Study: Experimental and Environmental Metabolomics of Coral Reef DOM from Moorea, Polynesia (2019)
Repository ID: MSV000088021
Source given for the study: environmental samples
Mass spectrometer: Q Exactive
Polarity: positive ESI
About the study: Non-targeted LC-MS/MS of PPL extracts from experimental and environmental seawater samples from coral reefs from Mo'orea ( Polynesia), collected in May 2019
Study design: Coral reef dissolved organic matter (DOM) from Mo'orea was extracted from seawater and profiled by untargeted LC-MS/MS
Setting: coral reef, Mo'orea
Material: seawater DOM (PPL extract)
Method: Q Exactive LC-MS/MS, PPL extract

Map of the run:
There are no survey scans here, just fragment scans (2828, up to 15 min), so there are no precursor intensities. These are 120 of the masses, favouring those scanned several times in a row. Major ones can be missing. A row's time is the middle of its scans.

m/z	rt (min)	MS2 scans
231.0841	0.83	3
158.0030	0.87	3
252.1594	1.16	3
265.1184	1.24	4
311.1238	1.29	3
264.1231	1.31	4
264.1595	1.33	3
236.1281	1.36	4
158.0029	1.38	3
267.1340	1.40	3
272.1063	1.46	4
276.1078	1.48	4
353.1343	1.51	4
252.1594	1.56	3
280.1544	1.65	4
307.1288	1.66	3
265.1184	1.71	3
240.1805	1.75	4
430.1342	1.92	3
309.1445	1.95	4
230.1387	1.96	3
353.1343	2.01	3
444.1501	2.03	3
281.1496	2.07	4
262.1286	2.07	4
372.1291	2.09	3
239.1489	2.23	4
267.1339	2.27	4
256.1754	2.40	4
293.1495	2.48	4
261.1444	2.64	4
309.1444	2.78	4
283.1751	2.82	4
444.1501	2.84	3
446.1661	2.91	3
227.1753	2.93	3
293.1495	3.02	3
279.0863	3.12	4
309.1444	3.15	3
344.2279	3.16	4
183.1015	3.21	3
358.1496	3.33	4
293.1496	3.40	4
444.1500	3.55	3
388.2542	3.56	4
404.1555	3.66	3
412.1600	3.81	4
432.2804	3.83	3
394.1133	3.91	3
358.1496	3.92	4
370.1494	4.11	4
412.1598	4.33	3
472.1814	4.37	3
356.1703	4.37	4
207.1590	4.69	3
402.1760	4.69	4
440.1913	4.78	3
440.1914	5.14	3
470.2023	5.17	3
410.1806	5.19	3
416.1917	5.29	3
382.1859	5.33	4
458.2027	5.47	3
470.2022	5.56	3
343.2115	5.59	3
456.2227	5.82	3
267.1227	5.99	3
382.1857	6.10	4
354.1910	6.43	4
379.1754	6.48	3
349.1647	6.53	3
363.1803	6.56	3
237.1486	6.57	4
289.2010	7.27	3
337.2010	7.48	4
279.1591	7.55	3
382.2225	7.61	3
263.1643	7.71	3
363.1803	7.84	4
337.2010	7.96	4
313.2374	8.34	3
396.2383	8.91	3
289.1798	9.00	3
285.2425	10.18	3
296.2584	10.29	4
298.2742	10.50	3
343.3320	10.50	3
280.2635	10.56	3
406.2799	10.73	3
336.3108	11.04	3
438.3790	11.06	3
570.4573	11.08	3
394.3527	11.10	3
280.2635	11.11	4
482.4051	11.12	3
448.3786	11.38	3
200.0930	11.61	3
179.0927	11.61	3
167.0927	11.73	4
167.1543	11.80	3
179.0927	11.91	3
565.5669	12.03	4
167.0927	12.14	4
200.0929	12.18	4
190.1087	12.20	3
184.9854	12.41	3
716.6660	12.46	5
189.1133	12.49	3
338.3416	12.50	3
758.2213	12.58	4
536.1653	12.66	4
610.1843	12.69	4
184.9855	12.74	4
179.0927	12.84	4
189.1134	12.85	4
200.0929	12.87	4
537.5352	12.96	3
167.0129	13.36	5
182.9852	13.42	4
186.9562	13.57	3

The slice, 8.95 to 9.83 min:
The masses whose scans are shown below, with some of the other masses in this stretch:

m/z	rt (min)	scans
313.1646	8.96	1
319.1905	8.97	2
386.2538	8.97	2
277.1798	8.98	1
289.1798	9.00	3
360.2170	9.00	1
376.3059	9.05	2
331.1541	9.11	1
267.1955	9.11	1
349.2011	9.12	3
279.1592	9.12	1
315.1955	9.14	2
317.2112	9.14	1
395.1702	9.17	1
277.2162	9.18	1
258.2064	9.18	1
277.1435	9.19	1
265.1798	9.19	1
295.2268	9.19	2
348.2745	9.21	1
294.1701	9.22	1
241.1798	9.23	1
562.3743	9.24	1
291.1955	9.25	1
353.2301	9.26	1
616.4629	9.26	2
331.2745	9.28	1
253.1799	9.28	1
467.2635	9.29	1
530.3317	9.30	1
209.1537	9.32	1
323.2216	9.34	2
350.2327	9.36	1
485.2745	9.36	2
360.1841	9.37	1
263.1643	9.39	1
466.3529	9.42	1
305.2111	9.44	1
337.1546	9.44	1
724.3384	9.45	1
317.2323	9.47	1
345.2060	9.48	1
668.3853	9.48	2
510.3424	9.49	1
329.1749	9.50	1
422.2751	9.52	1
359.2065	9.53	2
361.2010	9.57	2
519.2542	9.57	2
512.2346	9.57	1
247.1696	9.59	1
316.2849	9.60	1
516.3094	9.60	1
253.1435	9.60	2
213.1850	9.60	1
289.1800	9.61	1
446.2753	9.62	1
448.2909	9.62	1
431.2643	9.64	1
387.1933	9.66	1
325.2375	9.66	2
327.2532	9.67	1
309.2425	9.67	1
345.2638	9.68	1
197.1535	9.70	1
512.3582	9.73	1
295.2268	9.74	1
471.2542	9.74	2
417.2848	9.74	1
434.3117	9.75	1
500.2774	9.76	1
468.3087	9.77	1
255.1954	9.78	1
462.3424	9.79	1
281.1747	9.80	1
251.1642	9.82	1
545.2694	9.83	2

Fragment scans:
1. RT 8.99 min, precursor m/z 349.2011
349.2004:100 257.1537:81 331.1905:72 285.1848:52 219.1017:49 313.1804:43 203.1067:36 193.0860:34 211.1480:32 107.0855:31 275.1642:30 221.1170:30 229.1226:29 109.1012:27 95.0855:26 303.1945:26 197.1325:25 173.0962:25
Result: Ion formula C20H29O5+; adduct and structure open.
Annotated peaks: m/z 349.2004 precursor; m/z 331.1905 C20H27O4+ loss of H2O; m/z 313.1804 C20H25O3+ loss of 2 H2O; m/z 285.1848 C19H25O2+ loss of CH2O2 + H2O; m/z 275.1642 C17H23O3+ loss of C3H6O2; m/z 257.1537 C17H21O2+ loss of C3H8O3; m/z 229.1226 C15H17O2+; m/z 221.1170 C13H17O3+; m/z 219.1017 C13H15O3+; m/z 211.1480 C16H19+; m/z 203.1067 C13H15O2+; m/z 197.1325 C15H17+; m/z 193.0860 C11H13O3+; m/z 173.0962 C12H13O+; m/z 109.1012 C8H13+; m/z 107.0855 C8H11+; m/z 95.0855 C7H11+

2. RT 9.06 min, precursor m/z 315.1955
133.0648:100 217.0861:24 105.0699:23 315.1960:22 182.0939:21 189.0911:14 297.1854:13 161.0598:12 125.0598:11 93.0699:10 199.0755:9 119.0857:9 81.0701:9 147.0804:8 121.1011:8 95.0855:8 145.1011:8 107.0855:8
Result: Ion formula C20H27O3+; adduct and structure open.
Annotated peaks: m/z 315.1960 precursor; m/z 297.1854 C20H25O2+ loss of H2O; m/z 217.0861 C13H13O3+ loss of C7H14; m/z 199.0755 C13H11O2+; m/z 189.0911 C12H13O2+; m/z 182.0939 C10H14O3+•; m/z 161.0598 C10H9O2+; m/z 147.0804 C10H11O+; m/z 145.1011 C11H13+; m/z 133.0648 C9H9O+; m/z 125.0598 C7H9O2+; m/z 121.1011 C9H13+; m/z 119.0857 C9H11+; m/z 107.0855 C8H11+; m/z 105.0699 C8H9+; m/z 95.0855 C7H11+; m/z 93.0699 C7H9+; m/z 81.0701 C6H9+

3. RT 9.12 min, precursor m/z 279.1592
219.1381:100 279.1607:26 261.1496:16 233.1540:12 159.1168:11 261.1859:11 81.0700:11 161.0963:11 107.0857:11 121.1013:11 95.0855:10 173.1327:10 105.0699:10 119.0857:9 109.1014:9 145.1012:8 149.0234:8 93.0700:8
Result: Ion C16H23O4+, likely [M+H]+ of C16H22O4; structure open.
Annotated peaks: m/z 279.1607 precursor; m/z 233.1540 C15H21O2+ loss of CH2O2; m/z 219.1381 C14H19O2+ loss of C2H4O2; m/z 173.1327 C13H17+; m/z 161.0963 C11H13O+; m/z 159.1168 C12H15+; m/z 149.0234 C8H5O3+; m/z 145.1012 C11H13+; m/z 121.1013 C9H13+; m/z 119.0857 C9H11+; m/z 109.1014 C8H13+; m/z 107.0857 C8H11+; m/z 105.0699 C8H9+; m/z 95.0855 C7H11+; m/z 93.0700 C7H9+; m/z 81.0700 C6H9+

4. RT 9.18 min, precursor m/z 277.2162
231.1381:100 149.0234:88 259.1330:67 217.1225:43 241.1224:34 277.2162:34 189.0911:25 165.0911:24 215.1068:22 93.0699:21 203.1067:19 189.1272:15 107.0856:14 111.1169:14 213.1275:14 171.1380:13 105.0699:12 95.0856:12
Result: Ion formula C18H29O2+; adduct and structure open. Some main peaks are unassigned, so the spectrum may be mixed.

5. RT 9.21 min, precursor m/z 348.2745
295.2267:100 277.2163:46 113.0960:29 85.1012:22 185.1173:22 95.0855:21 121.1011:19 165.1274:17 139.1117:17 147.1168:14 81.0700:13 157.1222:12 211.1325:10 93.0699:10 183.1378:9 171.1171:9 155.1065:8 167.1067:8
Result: A weak lead: FA 18:1;O3, C18H34O5, [M+NH4]+.
Annotated peaks: m/z 295.2267 C18H31O3+ loss of 2 H2O + NH3; m/z 277.2163 C18H29O2+; m/z 185.1173 C10H17O3+; m/z 183.1378 C11H19O2+; m/z 171.1171 C13H15+; m/z 167.1067 C10H15O2+; m/z 165.1274 C11H17O+; m/z 157.1222 C9H17O2+; m/z 155.1065 C9H15O2+; m/z 147.1168 C11H15+; m/z 139.1117 C9H15O+; m/z 121.1011 C9H13+; m/z 113.0960 C7H13O+; m/z 95.0855 C7H11+; m/z 93.0699 C7H9+; m/z 85.1012 C6H13+; m/z 81.0700 C6H9+

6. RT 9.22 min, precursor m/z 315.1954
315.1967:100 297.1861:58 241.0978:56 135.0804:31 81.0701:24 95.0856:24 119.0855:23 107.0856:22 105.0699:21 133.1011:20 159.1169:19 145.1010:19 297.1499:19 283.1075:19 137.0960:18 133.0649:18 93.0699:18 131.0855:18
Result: Ion formula C20H27O3+; adduct and structure open.
Annotated peaks: m/z 315.1967 precursor; m/z 159.1169 C12H15+; m/z 145.1010 C11H13+; m/z 137.0960 C9H13O+; m/z 135.0804 C9H11O+; m/z 133.1011 C10H13+; m/z 133.0649 C9H9O+; m/z 131.0855 C10H11+; m/z 119.0855 C9H11+; m/z 107.0856 C8H11+; m/z 105.0699 C8H9+; m/z 95.0856 C7H11+; m/z 93.0699 C7H9+; m/z 81.0701 C6H9+

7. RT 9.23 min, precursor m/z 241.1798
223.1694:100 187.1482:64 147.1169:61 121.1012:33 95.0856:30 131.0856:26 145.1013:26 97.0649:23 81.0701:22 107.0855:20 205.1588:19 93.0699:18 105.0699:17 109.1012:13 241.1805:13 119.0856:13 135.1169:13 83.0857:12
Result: A weak lead: FA 14:2;O, C14H24O3, [M+H]+.
Annotated peaks: m/z 241.1805 precursor; m/z 223.1694 C14H23O2+ loss of H2O; m/z 205.1588 C14H21O+ loss of 2 H2O; m/z 187.1482 C14H19+ loss of 3 H2O; m/z 147.1169 C11H15+; m/z 145.1013 C11H13+; m/z 135.1169 C10H15+; m/z 131.0856 C10H11+; m/z 121.1012 C9H13+; m/z 119.0856 C9H11+; m/z 109.1012 C8H13+; m/z 107.0855 C8H11+; m/z 105.0699 C8H9+; m/z 97.0649 C6H9O+; m/z 95.0856 C7H11+; m/z 93.0699 C7H9+; m/z 83.0857 C6H11+; m/z 81.0701 C6H9+

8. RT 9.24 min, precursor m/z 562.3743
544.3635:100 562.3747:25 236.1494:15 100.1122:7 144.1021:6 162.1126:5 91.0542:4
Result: Ion formula C32H52NO7+; adduct and structure open.
Annotated peaks: m/z 562.3747 precursor; m/z 544.3635 C32H50NO6+ loss of H2O; m/z 236.1494 C10H22NO5+; m/z 162.1126 C7H16NO3+; m/z 144.1021 C7H14NO2+; m/z 100.1122 C6H14N+; m/z 91.0542 C7H7+

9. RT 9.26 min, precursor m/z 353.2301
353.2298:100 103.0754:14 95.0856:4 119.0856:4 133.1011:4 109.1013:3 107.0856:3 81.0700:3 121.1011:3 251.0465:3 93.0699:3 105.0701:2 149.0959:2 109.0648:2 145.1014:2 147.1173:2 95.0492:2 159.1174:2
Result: Appears at about the same time as scan 5, and the two masses fit one molecule, C18H34O5, as [M+NH4]+ there and [M+Na]+ here. So this ion is probably C18H34NaO5+.
Annotated peaks: m/z 353.2298 precursor; m/z 159.1174 C12H15+; m/z 149.0959 C10H13O+; m/z 147.1173 C11H15+; m/z 145.1014 C11H13+; m/z 133.1011 C10H13+; m/z 121.1011 C9H13+; m/z 119.0856 C9H11+; m/z 109.1013 C8H13+; m/z 109.0648 C7H9O+; m/z 107.0856 C8H11+; m/z 105.0701 C8H9+; m/z 103.0754 C5H11O2+; m/z 95.0856 C7H11+; m/z 95.0492 C6H7O+; m/z 93.0699 C7H9+; m/z 81.0700 C6H9+

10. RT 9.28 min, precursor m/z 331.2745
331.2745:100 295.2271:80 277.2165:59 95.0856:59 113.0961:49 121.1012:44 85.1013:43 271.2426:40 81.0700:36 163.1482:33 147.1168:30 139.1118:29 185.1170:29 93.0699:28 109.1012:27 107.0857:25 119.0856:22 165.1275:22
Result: Tentative composition C21H35N2O+. Another ion of the same compound would help confirm this.
Annotated peaks: m/z 331.2745 precursor; m/z 271.2426 C20H31+ loss of CH4N2O; m/z 165.1275 C11H17O+; m/z 163.1482 C12H19+; m/z 147.1168 C11H15+; m/z 139.1118 C9H15O+; m/z 121.1012 C9H13+; m/z 119.0856 C9H11+; m/z 113.0961 C7H13O+; m/z 109.1012 C8H13+; m/z 107.0857 C8H11+; m/z 95.0856 C7H11+; m/z 93.0699 C7H9+; m/z 85.1013 C6H13+; m/z 81.0700 C6H9+

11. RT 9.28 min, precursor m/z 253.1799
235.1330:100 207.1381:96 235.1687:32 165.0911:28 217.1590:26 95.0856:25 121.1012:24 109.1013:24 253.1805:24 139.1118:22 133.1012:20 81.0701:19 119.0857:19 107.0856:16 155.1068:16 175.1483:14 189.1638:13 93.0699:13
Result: Ion C15H25O3+, likely [M+H]+ of C15H24O3; structure open.
Structure candidates for C15H24O3 [M+H]+, most likely first: 7-methylidene-10-oxo-4-propan-2-ylundec-5-enoic acid, C=C(C=CC(CCC(=O)O)C(C)C)CCC(C)=O, p=0.06; tricinonoic acid, C=C(C=CC(CCC(C)=O)C(C)C)CCC(=O)O, p=0.05; not listed, p=0.89
Annotated peaks: m/z 253.1805 precursor; m/z 235.1687 C15H23O2+ loss of H2O; m/z 217.1590 C15H21O+ loss of 2 H2O; m/z 207.1381 C13H19O2+ loss of C2H6O; m/z 189.1638 C14H21+ loss of CH2O2 + H2O; m/z 175.1483 C13H19+ loss of C2H6O3; m/z 165.0911 C10H13O2+ loss of C5H12O; m/z 155.1068 C9H15O2+ loss of C6H10O; m/z 139.1118 C9H15O+; m/z 133.1012 C10H13+; m/z 121.1012 C9H13+; m/z 119.0857 C9H11+; m/z 109.1013 C8H13+; m/z 107.0856 C8H11+; m/z 95.0856 C7H11+; m/z 93.0699 C7H9+; m/z 81.0701 C6H9+

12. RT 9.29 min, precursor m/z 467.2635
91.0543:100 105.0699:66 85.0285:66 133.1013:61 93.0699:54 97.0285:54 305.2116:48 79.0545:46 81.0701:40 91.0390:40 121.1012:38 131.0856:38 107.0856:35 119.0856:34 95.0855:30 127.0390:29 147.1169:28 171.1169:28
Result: Probably MGMG 16:4, C25H40O9, as [M+H-H2O]+.
Annotated peaks: m/z 305.2116 C19H29O3+; m/z 171.1169 C13H15+; m/z 147.1169 C11H15+; m/z 133.1013 C10H13+; m/z 131.0856 C10H11+; m/z 127.0390 C6H7O3+; m/z 121.1012 C9H13+; m/z 119.0856 C9H11+; m/z 107.0856 C8H11+; m/z 105.0699 C8H9+; m/z 97.0285 C5H5O2+; m/z 95.0855 C7H11+; m/z 93.0699 C7H9+; m/z 91.0543 C7H7+; m/z 91.0390 C3H7O3+; m/z 85.0285 C4H5O2+; m/z 81.0701 C6H9+; m/z 79.0545 C6H7+

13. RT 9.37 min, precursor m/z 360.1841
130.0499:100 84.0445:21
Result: Tentative formulas, best first: C17H30NO5S+, score 0.89. Top candidate: [M+H]+ of C17H29NO5S. Assuming C17H30NO5S+: peaks explained: 130.0499 C5H8NO3+, 84.0445 C4H6NO+.

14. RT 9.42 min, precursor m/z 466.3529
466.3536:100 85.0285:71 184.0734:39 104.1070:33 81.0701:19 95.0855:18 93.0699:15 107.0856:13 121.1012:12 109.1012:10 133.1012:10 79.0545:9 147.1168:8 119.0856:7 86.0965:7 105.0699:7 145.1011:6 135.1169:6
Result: Lipid: CAR 20:3;O (C27H47NO5, [M+H]+). Only the carbons, unsaturation and extra oxygens of the chain are known.
Annotated peaks: m/z 466.3536 precursor; m/z 147.1168 C11H15+; m/z 145.1011 C11H13+; m/z 135.1169 C10H15+; m/z 133.1012 C10H13+; m/z 121.1012 C9H13+; m/z 119.0856 C9H11+; m/z 109.1012 C8H13+; m/z 107.0856 C8H11+; m/z 105.0699 C8H9+; m/z 104.1070 C5H14NO+; m/z 95.0855 C7H11+; m/z 93.0699 C7H9+; m/z 86.0965 C5H12N+; m/z 85.0285 C4H5O2+; m/z 81.0701 C6H9+; m/z 79.0545 C6H7+

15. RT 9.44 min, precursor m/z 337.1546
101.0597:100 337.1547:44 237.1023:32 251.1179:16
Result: Ion C20H21N2O3+, likely [M+H]+ of C20H20N2O3; structure open.
Annotated peaks: m/z 337.1547 precursor; m/z 251.1179 C16H15N2O+ loss of C4H6O2; m/z 237.1023 C15H13N2O+; m/z 101.0597 C5H9O2+

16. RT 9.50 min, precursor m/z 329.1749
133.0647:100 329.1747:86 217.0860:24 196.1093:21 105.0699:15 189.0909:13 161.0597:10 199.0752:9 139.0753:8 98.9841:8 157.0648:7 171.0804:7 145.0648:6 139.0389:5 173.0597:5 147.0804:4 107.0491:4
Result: Ion formula C20H25O4+; adduct and structure open.
Annotated peaks: m/z 329.1747 precursor; m/z 217.0860 C13H13O3+; m/z 199.0752 C13H11O2+; m/z 196.1093 C11H16O3+•; m/z 189.0909 C12H13O2+; m/z 173.0597 C11H9O2+; m/z 171.0804 C12H11O+; m/z 161.0597 C10H9O2+; m/z 157.0648 C11H9O+; m/z 147.0804 C10H11O+; m/z 145.0648 C10H9O+; m/z 139.0753 C8H11O2+; m/z 139.0389 C7H7O3+; m/z 133.0647 C9H9O+; m/z 107.0491 C7H7O+; m/z 105.0699 C8H9+

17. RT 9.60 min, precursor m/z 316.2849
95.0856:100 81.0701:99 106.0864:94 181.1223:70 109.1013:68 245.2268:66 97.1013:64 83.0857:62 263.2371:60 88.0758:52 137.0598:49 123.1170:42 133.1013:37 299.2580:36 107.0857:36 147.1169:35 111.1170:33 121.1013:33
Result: Ion formula C18H38NO3+; adduct and structure open.
Annotated peaks: m/z 299.2580 C18H35O3+ loss of NH3; m/z 263.2371 C18H31O+ loss of 2 H2O + NH3; m/z 245.2268 C18H29+; m/z 147.1169 C11H15+; m/z 133.1013 C10H13+; m/z 123.1170 C9H15+; m/z 121.1013 C9H13+; m/z 111.1170 C8H15+; m/z 109.1013 C8H13+; m/z 107.0857 C8H11+; m/z 97.1013 C7H13+; m/z 95.0856 C7H11+; m/z 83.0857 C6H11+; m/z 81.0701 C6H9+

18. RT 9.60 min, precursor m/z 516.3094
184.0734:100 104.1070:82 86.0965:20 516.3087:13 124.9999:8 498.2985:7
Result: Lipid: LPC 18:4 (C26H46NO7P, [M+H]+).
Annotated peaks: m/z 516.3087 precursor; m/z 498.2985 C26H45NO6P+ loss of H2O; m/z 184.0734 C5H15NO4P+; m/z 124.9999 C2H6O4P+; m/z 104.1070 C5H14NO+; m/z 86.0965 C5H12N+

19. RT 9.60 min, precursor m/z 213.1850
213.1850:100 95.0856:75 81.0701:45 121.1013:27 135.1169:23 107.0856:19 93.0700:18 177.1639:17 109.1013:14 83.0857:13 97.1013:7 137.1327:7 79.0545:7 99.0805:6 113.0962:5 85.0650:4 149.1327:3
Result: Ion C13H25O2+, likely [M+H]+ of C13H24O2; structure open.
Annotated peaks: m/z 213.1850 precursor; m/z 177.1639 C13H21+ loss of 2 H2O; m/z 149.1327 C11H17+; m/z 137.1327 C10H17+ loss of C3H8O2; m/z 135.1169 C10H15+; m/z 113.0962 C7H13O+; m/z 109.1013 C8H13+; m/z 107.0856 C8H11+; m/z 99.0805 C6H11O+; m/z 97.1013 C7H13+; m/z 95.0856 C7H11+; m/z 93.0700 C7H9+; m/z 85.0650 C5H9O+; m/z 83.0857 C6H11+; m/z 81.0701 C6H9+; m/z 79.0545 C6H7+

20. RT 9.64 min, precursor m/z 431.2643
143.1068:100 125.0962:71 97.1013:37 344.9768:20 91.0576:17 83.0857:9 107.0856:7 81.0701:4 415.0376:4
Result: Tentative composition C22H39O8+.
Annotated peaks: m/z 143.1068 C8H15O2+; m/z 125.0962 C8H13O+; m/z 107.0856 C8H11+; m/z 97.1013 C7H13+; m/z 83.0857 C6H11+; m/z 81.0701 C6H9+

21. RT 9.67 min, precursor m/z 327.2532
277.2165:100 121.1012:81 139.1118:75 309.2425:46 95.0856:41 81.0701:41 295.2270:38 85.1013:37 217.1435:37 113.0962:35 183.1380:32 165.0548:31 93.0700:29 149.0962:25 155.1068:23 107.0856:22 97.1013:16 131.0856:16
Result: Ion C19H35O4+, likely [M+H]+ of C19H34O4; structure open. Likely class: Fatty Acyls.
Annotated peaks: m/z 309.2425 C19H33O3+ loss of H2O; m/z 295.2270 C18H31O3+ loss of CH4O; m/z 277.2165 C18H29O2+; m/z 217.1435 C11H21O4+; m/z 183.1380 C11H19O2+; m/z 155.1068 C9H15O2+; m/z 149.0962 C10H13O+; m/z 139.1118 C9H15O+; m/z 131.0856 C10H11+; m/z 121.1012 C9H13+; m/z 113.0962 C7H13O+; m/z 107.0856 C8H11+; m/z 97.1013 C7H13+; m/z 95.0856 C7H11+; m/z 93.0700 C7H9+; m/z 85.1013 C6H13+; m/z 81.0701 C6H9+

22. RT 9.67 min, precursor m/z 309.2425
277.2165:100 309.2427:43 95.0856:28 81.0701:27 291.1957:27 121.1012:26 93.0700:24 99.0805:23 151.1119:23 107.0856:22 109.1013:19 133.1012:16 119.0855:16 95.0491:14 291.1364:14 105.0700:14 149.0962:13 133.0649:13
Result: Appears at about the same time as scan 21, and the two masses fit one molecule, C19H34O4, as [M+H]+ there and [M+H-H2O]+ here. That would make the ion C19H33O3+.
Annotated peaks: m/z 309.2427 precursor; m/z 277.2165 C18H29O2+ loss of CH4O; m/z 151.1119 C10H15O+; m/z 149.0962 C10H13O+; m/z 133.1012 C10H13+; m/z 133.0649 C9H9O+; m/z 121.1012 C9H13+; m/z 119.0855 C9H11+; m/z 109.1013 C8H13+; m/z 107.0856 C8H11+; m/z 105.0700 C8H9+; m/z 99.0805 C6H11O+; m/z 95.0856 C7H11+; m/z 95.0491 C6H7O+; m/z 93.0700 C7H9+; m/z 81.0701 C6H9+

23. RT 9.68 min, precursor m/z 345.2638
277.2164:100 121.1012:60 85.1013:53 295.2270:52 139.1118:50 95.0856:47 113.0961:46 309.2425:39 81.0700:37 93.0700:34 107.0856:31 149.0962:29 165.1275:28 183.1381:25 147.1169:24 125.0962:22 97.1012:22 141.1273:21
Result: A weak lead: FA 18:1;O3 methyl ester, C19H36O5, [M+H]+.
Annotated peaks: m/z 309.2425 C19H33O3+ loss of 2 H2O; m/z 295.2270 C18H31O3+; m/z 277.2164 C18H29O2+; m/z 183.1381 C11H19O2+; m/z 165.1275 C11H17O+; m/z 149.0962 C10H13O+; m/z 147.1169 C11H15+; m/z 141.1273 C9H17O+; m/z 139.1118 C9H15O+; m/z 125.0962 C8H13O+; m/z 121.1012 C9H13+; m/z 113.0961 C7H13O+; m/z 107.0856 C8H11+; m/z 97.1012 C7H13+; m/z 95.0856 C7H11+; m/z 93.0700 C7H9+; m/z 85.1013 C6H13+; m/z 81.0700 C6H9+

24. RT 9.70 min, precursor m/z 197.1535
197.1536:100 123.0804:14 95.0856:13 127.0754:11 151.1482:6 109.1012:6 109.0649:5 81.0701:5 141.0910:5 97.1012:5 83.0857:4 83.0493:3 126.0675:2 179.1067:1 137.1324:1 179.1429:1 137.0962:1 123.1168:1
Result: Ion formula C12H21O2+; adduct and structure open.
Annotated peaks: m/z 197.1536 precursor; m/z 179.1429 C12H19O+ loss of H2O; m/z 151.1482 C11H19+ loss of CH2O2; m/z 141.0910 C8H13O2+ loss of C4H8; m/z 137.1324 C10H17+ loss of C2H4O2; m/z 137.0962 C9H13O+ loss of C3H8O; m/z 127.0754 C7H11O2+ loss of C5H10; m/z 123.1168 C9H15+ loss of C3H6O2; m/z 123.0804 C8H11O+ loss of C4H10O; m/z 109.1012 C8H13+ loss of C4H8O2; m/z 109.0649 C7H9O+ loss of C5H12O; m/z 97.1012 C7H13+; m/z 95.0856 C7H11+; m/z 83.0857 C6H11+; m/z 83.0493 C5H7O+; m/z 81.0701 C6H9+

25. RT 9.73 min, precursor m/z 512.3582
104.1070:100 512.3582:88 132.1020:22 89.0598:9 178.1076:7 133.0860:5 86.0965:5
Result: Ion formula C28H50NO7+; adduct and structure open. Likely class: Fatty Acyls.
Annotated peaks: m/z 512.3582 precursor; m/z 178.1076 C7H16NO4+; m/z 132.1020 C6H14NO2+; m/z 104.1070 C5H14NO+; m/z 86.0965 C5H12N+

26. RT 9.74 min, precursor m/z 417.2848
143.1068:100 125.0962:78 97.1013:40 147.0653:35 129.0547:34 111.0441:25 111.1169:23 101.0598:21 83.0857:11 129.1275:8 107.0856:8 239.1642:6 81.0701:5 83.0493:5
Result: Ion C22H41O7+, likely [M+H]+ of C22H40O7; structure open.
Structure candidates for C22H40O7 [M+H]+, most likely first: Agaric Acid, CCCCCCCCCCCCCCCCC(C(=O)O)C(O)(CC(=O)O)C(=O)O, p=0.10; 2,5,8,15,18,21,24-heptaoxatricyclo[23.4.0.09,14]nonacosane, C1CCC2OCCOCCOC3CCCCC3OCCOCCOCCOC2C1, p=0.05; not listed, p=0.85
Annotated peaks: m/z 239.1642 C14H23O3+; m/z 147.0653 C6H11O4+; m/z 143.1068 C8H15O2+; m/z 129.1275 C8H17O+; m/z 129.0547 C6H9O3+; m/z 125.0962 C8H13O+; m/z 111.1169 C8H15+; m/z 111.0441 C6H7O2+; m/z 107.0856 C8H11+; m/z 101.0598 C5H9O2+; m/z 97.1013 C7H13+; m/z 83.0857 C6H11+; m/z 83.0493 C5H7O+; m/z 81.0701 C6H9+

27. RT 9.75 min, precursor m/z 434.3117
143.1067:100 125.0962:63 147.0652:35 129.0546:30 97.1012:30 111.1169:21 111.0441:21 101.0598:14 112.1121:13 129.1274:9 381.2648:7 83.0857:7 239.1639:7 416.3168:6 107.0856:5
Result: Appears at about the same time as scan 26, and together they fit one molecule, C22H40O7, as [M+H]+ there and [M+NH4]+ here. That would make the ion C22H44NO7+.
Annotated peaks: m/z 381.2648 C22H37O5+ loss of 2 H2O + NH3; m/z 147.0652 C6H11O4+; m/z 143.1067 C8H15O2+; m/z 129.1274 C8H17O+; m/z 129.0546 C6H9O3+; m/z 125.0962 C8H13O+; m/z 111.1169 C8H15+; m/z 111.0441 C6H7O2+; m/z 107.0856 C8H11+; m/z 101.0598 C5H9O2+; m/z 97.1012 C7H13+; m/z 83.0857 C6H11+

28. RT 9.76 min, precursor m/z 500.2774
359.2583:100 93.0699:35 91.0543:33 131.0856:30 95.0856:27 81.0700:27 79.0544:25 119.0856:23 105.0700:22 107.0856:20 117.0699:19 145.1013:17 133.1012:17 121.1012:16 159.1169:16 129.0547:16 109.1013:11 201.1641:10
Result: Lipid: LPE 20:5 (C25H42NO7P, [M+H]+).
Annotated peaks: m/z 359.2583 C23H35O3+; m/z 201.1641 C15H21+; m/z 159.1169 C12H15+; m/z 145.1013 C11H13+; m/z 133.1012 C10H13+; m/z 131.0856 C10H11+; m/z 129.0547 C6H9O3+; m/z 121.1012 C9H13+; m/z 119.0856 C9H11+; m/z 117.0699 C9H9+; m/z 109.1013 C8H13+; m/z 107.0856 C8H11+; m/z 105.0700 C8H9+; m/z 95.0856 C7H11+; m/z 93.0699 C7H9+; m/z 91.0543 C7H7+; m/z 81.0700 C6H9+; m/z 79.0544 C6H7+

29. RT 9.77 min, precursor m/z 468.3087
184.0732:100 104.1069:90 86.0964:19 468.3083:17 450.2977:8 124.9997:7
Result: Level 3: LPC 14:0 | C22H46NO7P | [M+H]+.
Annotated peaks: m/z 468.3083 precursor; m/z 450.2977 C22H45NO6P+ loss of H2O; m/z 184.0732 C5H15NO4P+; m/z 124.9997 C2H6O4P+; m/z 104.1069 C5H14NO+; m/z 86.0964 C5H12N+

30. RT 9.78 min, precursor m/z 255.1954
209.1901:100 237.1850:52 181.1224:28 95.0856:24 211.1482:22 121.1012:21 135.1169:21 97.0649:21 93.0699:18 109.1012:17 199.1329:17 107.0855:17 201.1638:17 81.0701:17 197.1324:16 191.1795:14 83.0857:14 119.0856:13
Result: Ion formula C15H27O3+; adduct and structure open.
Annotated peaks: m/z 237.1850 C15H25O2+ loss of H2O; m/z 209.1901 C14H25O+ loss of CH2O2; m/z 201.1638 C15H21+ loss of 3 H2O; m/z 199.1329 C11H19O3+ loss of C4H8; m/z 191.1795 C14H23+ loss of CH2O2 + H2O; m/z 181.1224 C11H17O2+ loss of C4H10O; m/z 135.1169 C10H15+; m/z 121.1012 C9H13+; m/z 119.0856 C9H11+; m/z 109.1012 C8H13+; m/z 107.0855 C8H11+; m/z 97.0649 C6H9O+; m/z 95.0856 C7H11+; m/z 93.0699 C7H9+; m/z 83.0857 C6H11+; m/z 81.0701 C6H9+

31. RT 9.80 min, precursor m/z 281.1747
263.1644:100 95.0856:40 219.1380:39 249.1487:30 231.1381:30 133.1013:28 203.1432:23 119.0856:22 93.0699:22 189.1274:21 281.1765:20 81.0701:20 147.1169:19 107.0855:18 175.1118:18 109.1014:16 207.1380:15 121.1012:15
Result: Ion formula C16H25O4+; adduct and structure open.
Annotated peaks: m/z 281.1765 precursor; m/z 263.1644 C16H23O3+ loss of H2O; m/z 249.1487 C15H21O3+ loss of CH4O; m/z 231.1381 C15H19O2+; m/z 219.1380 C14H19O2+ loss of C2H6O2; m/z 207.1380 C13H19O2+ loss of C3H6O2; m/z 203.1432 C14H19O+ loss of C2H6O3; m/z 189.1274 C13H17O+ loss of C3H8O3; m/z 175.1118 C12H15O+; m/z 147.1169 C11H15+; m/z 133.1013 C10H13+; m/z 121.1012 C9H13+; m/z 119.0856 C9H11+; m/z 109.1014 C8H13+; m/z 107.0855 C8H11+; m/z 95.0856 C7H11+; m/z 93.0699 C7H9+; m/z 81.0701 C6H9+

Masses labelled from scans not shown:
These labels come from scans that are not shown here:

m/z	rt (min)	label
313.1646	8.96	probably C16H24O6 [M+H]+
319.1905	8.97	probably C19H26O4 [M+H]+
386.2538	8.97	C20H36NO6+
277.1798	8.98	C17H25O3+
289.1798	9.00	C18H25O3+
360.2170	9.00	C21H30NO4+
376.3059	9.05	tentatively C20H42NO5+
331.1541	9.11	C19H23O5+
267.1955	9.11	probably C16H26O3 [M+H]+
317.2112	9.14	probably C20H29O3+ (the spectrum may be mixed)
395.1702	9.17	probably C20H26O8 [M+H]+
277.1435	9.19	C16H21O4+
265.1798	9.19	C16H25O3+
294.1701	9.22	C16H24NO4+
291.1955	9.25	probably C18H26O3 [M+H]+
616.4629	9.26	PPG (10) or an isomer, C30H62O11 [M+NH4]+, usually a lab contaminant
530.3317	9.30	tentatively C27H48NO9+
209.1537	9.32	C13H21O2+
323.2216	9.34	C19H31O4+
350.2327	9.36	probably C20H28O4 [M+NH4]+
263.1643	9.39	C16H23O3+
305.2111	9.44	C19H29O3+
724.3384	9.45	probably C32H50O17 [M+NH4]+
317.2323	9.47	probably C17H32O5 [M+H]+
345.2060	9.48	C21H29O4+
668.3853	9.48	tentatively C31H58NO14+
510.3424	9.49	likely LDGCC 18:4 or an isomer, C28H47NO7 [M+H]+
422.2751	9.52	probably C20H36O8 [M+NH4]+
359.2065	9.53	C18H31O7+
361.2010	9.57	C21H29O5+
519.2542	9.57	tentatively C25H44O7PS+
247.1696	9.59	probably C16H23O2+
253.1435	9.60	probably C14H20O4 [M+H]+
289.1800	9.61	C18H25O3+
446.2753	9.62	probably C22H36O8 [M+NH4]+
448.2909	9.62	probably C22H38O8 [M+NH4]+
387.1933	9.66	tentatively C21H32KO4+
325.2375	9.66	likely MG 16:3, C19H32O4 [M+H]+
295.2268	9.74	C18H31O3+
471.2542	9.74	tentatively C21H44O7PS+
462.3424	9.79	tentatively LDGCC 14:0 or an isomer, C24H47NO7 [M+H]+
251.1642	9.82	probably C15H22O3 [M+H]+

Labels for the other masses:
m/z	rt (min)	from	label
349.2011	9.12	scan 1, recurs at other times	C20H29O5+ (perhaps background, or a peak's tail)
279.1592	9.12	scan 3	probably C16H22O4 [M+H]+
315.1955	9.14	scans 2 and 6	C20H27O3+
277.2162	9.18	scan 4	probably C18H29O2+ (the spectrum may be mixed)
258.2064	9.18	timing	probably [M+NH4]+ of the molecule that gives 241.1798 (tentatively FA 14:2;O)
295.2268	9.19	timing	probably [M+H-2H2O]+ of the molecule that gives 348.2745 (tentatively FA 18:1;O3)
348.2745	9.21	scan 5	tentatively FA 18:1;O3, C18H34O5 [M+NH4]+
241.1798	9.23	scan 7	tentatively FA 14:2;O, C14H24O3 [M+H]+
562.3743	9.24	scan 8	C32H52NO7+
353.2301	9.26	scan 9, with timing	probably [M+Na]+ of the molecule that gives 348.2745 (tentatively FA 18:1;O3)
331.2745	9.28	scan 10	tentatively C21H35N2O+
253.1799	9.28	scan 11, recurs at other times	probably C15H24O3 [M+H]+ (perhaps background, or a peak's tail)
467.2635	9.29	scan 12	likely MGMG 16:4, C25H40O9 [M+H-H2O]+
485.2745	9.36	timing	probably [M+H]+ of the molecule that gives 467.2635 (likely MGMG 16:4)
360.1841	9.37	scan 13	unknown
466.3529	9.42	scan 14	CAR 20:3;O, C27H47NO5 [M+H]+
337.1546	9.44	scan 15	probably C20H20N2O3 [M+H]+
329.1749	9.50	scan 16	C20H25O4+
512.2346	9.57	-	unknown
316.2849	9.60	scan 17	C18H38NO3+
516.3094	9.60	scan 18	LPC 18:4, C26H46NO7P [M+H]+
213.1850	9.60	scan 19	probably C13H24O2 [M+H]+
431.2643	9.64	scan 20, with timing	probably [M+H]+ of the molecule that gives 448.2909 (C22H38O8)
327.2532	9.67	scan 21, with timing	probably [M+H-H2O]+ of the molecule that gives 345.2638 (tentatively FA 18:1;O3 methyl ester)
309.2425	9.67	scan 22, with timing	probably [M+H-2H2O]+ of the molecule that gives 345.2638 (tentatively FA 18:1;O3 methyl ester)
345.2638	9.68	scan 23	tentatively FA 18:1;O3 methyl ester, C19H36O5 [M+H]+
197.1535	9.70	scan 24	C12H21O2+
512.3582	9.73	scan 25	C28H50NO7+
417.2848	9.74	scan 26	probably C22H40O7 [M+H]+
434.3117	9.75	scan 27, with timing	probably [M+NH4]+ of the molecule that gives 417.2848 (C22H40O7)
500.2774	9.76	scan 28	LPE 20:5, C25H42NO7P [M+H]+
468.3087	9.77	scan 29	LPC 14:0, C22H46NO7P [M+H]+
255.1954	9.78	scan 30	C15H27O3+
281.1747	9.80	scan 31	C16H25O4+
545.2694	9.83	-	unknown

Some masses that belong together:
- At 9.21 min, 3 masses probably come from one molecule, tentatively FA 18:1;O3 (C18H34O5): 348.2745 [M+NH4]+, 353.2301 [M+Na]+ and 295.2268 [M+H-2H2O]+.
- At 9.23 min, 2 masses probably come from one molecule, tentatively FA 14:2;O (C14H24O3): 241.1798 [M+H]+ and 258.2064 [M+NH4]+.
- At 9.29 min, 2 masses probably come from one molecule, likely MGMG 16:4 (C25H40O9): 467.2635 [M+H-H2O]+ and 485.2745 [M+H]+.
- At 9.62 min, 2 masses probably come from one molecule, C22H38O8: 448.2909 [M+NH4]+ and 431.2643 [M+H]+.
- At 9.68 min, 3 masses probably come from one molecule, tentatively FA 18:1;O3 methyl ester (C19H36O5): 345.2638 [M+H]+, 327.2532 [M+H-H2O]+ and 309.2425 [M+H-2H2O]+.
- At 9.74 min, 2 masses probably come from one molecule, C22H40O7: 417.2848 [M+H]+ and 434.3117 [M+NH4]+.